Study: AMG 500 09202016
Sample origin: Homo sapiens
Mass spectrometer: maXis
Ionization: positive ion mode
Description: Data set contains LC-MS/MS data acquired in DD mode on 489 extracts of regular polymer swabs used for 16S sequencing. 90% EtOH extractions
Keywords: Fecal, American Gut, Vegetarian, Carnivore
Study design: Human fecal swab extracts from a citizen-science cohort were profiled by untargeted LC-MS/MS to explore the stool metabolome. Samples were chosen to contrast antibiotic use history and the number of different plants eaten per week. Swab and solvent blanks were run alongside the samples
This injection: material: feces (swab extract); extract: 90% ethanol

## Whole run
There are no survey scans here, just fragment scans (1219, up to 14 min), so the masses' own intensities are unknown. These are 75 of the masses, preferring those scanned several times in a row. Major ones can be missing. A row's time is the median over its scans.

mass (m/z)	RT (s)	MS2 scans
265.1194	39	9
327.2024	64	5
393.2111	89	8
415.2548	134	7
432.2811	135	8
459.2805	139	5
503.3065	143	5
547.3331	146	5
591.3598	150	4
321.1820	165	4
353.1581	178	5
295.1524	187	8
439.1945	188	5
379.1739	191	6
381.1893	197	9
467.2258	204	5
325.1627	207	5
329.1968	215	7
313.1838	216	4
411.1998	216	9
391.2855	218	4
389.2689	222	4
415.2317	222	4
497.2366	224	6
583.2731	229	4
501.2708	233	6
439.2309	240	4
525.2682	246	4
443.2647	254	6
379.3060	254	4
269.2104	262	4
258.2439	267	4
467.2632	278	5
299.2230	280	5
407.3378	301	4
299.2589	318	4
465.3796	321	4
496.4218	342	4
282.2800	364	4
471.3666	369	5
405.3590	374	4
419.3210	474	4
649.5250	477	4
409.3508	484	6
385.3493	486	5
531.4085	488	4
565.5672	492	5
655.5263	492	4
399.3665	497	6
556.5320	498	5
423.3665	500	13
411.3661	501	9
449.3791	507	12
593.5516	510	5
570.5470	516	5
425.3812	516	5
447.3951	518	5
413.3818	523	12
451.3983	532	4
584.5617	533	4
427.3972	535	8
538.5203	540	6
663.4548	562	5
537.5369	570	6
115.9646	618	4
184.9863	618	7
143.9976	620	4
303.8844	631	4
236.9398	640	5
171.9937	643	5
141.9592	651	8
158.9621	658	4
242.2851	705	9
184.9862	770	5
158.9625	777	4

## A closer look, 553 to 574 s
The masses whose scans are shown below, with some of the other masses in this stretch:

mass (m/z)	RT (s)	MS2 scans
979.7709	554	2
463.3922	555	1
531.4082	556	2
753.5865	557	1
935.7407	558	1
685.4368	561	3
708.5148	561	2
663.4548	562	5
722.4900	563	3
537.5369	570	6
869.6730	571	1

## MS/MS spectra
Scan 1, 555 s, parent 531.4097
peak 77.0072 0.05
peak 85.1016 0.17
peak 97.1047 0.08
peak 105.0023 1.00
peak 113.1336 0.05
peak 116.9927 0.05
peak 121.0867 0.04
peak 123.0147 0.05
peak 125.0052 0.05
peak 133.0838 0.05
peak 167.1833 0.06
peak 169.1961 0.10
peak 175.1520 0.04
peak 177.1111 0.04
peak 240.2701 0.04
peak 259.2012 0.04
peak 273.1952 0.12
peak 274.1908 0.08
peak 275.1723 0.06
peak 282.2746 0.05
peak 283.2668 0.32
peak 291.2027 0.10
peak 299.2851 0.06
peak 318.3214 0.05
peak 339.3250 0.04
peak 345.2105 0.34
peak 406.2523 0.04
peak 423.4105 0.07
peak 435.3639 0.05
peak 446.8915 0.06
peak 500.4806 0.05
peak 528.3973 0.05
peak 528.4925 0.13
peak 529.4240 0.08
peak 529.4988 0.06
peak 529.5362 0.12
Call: Composition C30H59O5S+; not identified further. Much of the strong signal is not assigned to this ion.

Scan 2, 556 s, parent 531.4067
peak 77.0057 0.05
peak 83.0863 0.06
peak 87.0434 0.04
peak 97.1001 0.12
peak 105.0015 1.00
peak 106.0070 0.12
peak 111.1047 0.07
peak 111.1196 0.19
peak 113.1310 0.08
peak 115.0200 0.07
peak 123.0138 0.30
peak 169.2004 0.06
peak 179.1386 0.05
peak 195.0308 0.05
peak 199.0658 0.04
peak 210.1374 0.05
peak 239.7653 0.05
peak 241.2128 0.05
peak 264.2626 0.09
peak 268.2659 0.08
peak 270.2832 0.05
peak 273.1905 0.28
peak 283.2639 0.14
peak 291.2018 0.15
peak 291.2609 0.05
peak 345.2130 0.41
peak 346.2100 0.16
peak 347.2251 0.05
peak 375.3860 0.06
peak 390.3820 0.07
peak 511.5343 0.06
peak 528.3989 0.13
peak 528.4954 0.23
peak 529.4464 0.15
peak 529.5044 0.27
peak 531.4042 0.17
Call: Tentative composition C30H59O5S+. This scan alone may not settle the call.

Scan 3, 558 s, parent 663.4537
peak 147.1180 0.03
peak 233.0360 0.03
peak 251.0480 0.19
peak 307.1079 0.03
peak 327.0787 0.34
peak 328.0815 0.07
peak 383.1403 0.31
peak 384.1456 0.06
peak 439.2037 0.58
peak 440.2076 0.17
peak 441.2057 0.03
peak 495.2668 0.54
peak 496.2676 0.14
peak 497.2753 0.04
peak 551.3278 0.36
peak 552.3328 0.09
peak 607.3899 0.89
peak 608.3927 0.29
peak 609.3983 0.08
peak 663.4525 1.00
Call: Neutral formula C42H63O4P ([M+H]+); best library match Tris(2,4-di-tert-butylphenyl)phosphate, SMILES CC(C)(C)c1ccc(OP(=O)(Oc2ccc(C(C)(C)C)cc2C(C)(C)C)Oc2ccc(C(C)(C)C)cc2C(C)(C)C)c(C(C)(C)C)c1.
Peak assignments: 383.1403: C22H24O4P+; 439.2037: C26H32O4P+; 495.2668: C30H40O4P+; 551.3278: C34H48O4P+; 607.3899: C38H56O4P+; 663.4525: C42H64O4P+ (precursor)

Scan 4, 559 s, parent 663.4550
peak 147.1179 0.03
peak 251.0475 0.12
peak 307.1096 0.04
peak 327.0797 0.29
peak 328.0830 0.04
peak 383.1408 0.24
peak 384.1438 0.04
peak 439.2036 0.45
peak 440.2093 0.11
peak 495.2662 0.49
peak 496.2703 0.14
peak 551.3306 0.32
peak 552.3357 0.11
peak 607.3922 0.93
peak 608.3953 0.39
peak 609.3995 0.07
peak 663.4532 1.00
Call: [M+H]+, C42H63O4P, CC(C)(C)c1ccc(OP(=O)(Oc2ccc(C(C)(C)C)cc2C(C)(C)C)Oc2ccc(C(C)(C)C)cc2C(C)(C)C)c(C(C)(C)C)c1, Tris(2,4-di-tert-butylphenyl)phosphate [level 2]. (Organic acids and derivatives / Organic phosphoric acids and derivatives).
Peak assignments: 383.1408: C22H24O4P+; 439.2036: C26H32O4P+; 495.2662: C30H40O4P+; 551.3306: C34H48O4P+; 607.3922: C38H56O4P+; 663.4532: C42H64O4P+ (precursor)

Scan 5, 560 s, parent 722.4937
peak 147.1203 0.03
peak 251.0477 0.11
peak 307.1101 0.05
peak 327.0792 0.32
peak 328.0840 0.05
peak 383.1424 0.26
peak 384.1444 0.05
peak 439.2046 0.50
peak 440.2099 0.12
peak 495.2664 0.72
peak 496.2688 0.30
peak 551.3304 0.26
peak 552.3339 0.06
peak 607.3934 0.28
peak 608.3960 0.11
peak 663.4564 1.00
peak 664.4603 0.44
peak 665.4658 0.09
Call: Tentative composition C44H69NO5P+.
Peak assignments: 439.2046: C26H32O4P+; 495.2664: C30H40O4P+; 551.3304: C34H48O4P+; 663.4564: C42H64O4P+

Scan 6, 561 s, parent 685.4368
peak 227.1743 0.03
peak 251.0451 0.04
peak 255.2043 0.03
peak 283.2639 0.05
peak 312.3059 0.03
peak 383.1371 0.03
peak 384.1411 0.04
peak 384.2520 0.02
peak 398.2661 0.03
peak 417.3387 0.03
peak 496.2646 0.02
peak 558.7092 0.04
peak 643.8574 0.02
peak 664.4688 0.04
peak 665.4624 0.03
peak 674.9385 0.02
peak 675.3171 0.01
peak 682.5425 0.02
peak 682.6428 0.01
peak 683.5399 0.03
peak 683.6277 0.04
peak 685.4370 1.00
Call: Appears at about the same time as scan 3, and the two masses fit one molecule, C42H63O4P, as [M+H]+ there and [M+Na]+ here. The ion is then C42H63NaO4P+.

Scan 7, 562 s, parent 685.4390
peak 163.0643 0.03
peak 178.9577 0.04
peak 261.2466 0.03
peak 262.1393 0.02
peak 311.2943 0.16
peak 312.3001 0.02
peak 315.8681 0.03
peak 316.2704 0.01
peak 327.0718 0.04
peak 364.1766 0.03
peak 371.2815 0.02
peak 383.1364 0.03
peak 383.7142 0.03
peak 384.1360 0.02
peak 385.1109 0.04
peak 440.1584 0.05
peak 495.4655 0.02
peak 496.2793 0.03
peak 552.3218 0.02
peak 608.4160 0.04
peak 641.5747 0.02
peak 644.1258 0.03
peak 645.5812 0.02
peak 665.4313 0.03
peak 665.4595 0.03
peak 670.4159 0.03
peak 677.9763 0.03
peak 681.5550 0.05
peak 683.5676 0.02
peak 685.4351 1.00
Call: Elutes with scan 3, and the two masses fit one molecule, C42H63O4P, as [M+H]+ there and [M+Na]+ here. The ion is then C42H63NaO4P+.

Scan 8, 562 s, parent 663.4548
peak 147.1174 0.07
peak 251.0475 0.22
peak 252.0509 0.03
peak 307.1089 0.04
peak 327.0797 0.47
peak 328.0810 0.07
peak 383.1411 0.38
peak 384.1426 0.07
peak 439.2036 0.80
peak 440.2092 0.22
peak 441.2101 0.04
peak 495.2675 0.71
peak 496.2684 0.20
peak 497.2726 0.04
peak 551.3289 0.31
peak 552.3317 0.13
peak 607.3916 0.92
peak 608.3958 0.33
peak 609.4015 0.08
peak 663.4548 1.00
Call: C42H63O4P, seen as [M+H]+. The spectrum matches Tris(2,4-di-tert-butylphenyl)phosphate, c1c(C(C)(C)C)ccc(OP(=O)(Oc2ccc(C(C)(C)C)cc2C(C)(C)C)Oc2ccc(C(C)(C)C)cc2C(C)(C)C)c1C(C)(C)C (MSI level 2). Class: Organic acids and derivatives / Organic phosphoric acids and derivatives.
Peak assignments: 383.1411: C22H24O4P+; 439.2036: C26H32O4P+; 495.2675: C30H40O4P+; 551.3289: C34H48O4P+; 607.3916: C38H56O4P+; 663.4548: C42H64O4P+ (precursor)

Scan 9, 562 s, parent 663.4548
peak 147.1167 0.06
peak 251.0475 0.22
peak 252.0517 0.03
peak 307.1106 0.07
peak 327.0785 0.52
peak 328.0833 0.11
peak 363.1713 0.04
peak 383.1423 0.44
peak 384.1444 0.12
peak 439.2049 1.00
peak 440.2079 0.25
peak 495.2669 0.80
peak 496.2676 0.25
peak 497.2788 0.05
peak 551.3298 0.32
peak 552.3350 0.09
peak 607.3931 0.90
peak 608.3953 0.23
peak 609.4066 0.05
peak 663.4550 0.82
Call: Putatively Tris(2,4-di-tert-butylphenyl)phosphate (C42H63O4P, [M+H]+): CC(C)(C)c1ccc(OP(=O)(Oc2ccc(C(C)(C)C)cc2C(C)(C)C)Oc2ccc(C(C)(C)C)cc2C(C)(C)C)c(C(C)(C)C)c1.
Peak assignments: 383.1423: C22H24O4P+; 439.2049: C26H32O4P+; 495.2669: C30H40O4P+; 497.2788: C30H42O4P+; 551.3298: C34H48O4P+; 607.3931: C38H56O4P+; 663.4550: C42H64O4P+ (precursor)

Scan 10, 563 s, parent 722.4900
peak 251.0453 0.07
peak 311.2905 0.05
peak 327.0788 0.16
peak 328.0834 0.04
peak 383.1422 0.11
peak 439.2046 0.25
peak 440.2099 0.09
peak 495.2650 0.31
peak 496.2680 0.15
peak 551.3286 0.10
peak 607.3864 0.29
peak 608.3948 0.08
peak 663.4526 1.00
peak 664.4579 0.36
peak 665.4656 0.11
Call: Tentative composition C44H69NO5P+.
Peak assignments: 251.0453: C12H12O4P+; 439.2046: C26H32O4P+; 495.2650: C30H40O4P+; 551.3286: C34H48O4P+; 607.3864: C38H56O4P+; 663.4526: C42H64O4P+; 665.4656: C42H66O4P+

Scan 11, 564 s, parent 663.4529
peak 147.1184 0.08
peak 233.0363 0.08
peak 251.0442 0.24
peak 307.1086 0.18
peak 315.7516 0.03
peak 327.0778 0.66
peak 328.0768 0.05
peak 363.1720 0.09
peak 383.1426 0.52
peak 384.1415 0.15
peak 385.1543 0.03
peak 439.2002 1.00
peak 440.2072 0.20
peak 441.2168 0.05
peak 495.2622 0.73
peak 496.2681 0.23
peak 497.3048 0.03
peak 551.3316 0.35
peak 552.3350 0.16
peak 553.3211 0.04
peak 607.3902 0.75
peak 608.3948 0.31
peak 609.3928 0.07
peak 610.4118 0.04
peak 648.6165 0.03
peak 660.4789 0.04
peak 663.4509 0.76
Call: C42H63O4P, [M+H]+: Tris(2,4-di-tert-butylphenyl)phosphate or an isomer (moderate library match). CC(C)(C)c1ccc(OP(=O)(Oc2ccc(C(C)(C)C)cc2C(C)(C)C)Oc2ccc(C(C)(C)C)cc2C(C)(C)C)c(C(C)(C)C)c1. Compound class: Organic phosphoric acids and derivatives.
Peak assignments: 383.1426: C22H24O4P+; 439.2002: C26H32O4P+; 607.3902: C38H56O4P+; 663.4509: C42H64O4P+ (precursor)

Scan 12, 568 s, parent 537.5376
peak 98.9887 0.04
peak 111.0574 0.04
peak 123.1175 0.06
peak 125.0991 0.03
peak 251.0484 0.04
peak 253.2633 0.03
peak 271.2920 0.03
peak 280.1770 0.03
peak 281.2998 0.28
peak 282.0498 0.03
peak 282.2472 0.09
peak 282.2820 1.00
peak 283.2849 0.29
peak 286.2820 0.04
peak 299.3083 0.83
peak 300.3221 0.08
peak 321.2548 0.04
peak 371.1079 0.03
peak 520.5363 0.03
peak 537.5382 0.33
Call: Composition C34H69N2O2+; not identified further. This scan alone may not settle the call.

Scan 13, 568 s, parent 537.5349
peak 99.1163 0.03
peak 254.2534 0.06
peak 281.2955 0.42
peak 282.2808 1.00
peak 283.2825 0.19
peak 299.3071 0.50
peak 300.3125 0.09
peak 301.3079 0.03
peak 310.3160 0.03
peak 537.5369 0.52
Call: Composition C34H69N2O2+; not identified further. This scan alone may not settle the call.

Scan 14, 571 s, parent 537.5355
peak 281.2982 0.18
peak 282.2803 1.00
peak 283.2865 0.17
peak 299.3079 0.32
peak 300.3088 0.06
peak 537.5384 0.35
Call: Tentatively N-[2-(hexadecanoylamino)ethyl]hexadecanamide, CCCCCCCCCCCCCCCC(=O)NCCNC(=O)CCCCCCCCCCCCCCC or a related isomer (C34H68N2O2, [M+H]+). This scan alone may not settle the call.
Peak assignments: 282.2803: C18H36NO+; 537.5384: C34H69N2O2+ (precursor)

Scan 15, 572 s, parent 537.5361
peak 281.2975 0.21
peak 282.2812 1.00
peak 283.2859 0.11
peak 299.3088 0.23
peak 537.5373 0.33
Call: Composition C34H69N2O2+; not identified further. This scan alone may not settle the call.

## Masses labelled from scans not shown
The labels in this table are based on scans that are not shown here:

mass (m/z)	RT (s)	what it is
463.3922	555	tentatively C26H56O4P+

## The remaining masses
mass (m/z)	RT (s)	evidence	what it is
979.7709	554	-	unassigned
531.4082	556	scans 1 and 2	probably C30H59O5S+ (the spectrum may be mixed)
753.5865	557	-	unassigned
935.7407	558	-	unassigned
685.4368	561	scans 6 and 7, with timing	probably [M+Na]+ of the molecule that gives 663.4548 (putatively Tris(2,4-di-tert-butylphenyl)phosphate), usually a lab contaminant
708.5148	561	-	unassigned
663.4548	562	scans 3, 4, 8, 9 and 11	putatively Tris(2,4-di-tert-butylphenyl)phosphate, C42H63O4P [M+H]+, usually a lab contaminant
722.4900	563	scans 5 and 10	tentatively C44H69NO5P+
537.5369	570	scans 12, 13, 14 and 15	tentatively N-[2-(hexadecanoylamino)ethyl]hexadecanamide or an isomer, C34H68N2O2 [M+H]+, usually a lab contaminant
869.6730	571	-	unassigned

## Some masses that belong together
- At 562 s, 2 masses probably come from one molecule, putatively Tris(2,4-di-tert-butylphenyl)phosphate (C42H63O4P), usually a lab contaminant: 663.4548 [M+H]+ and 685.4368 [M+Na]+.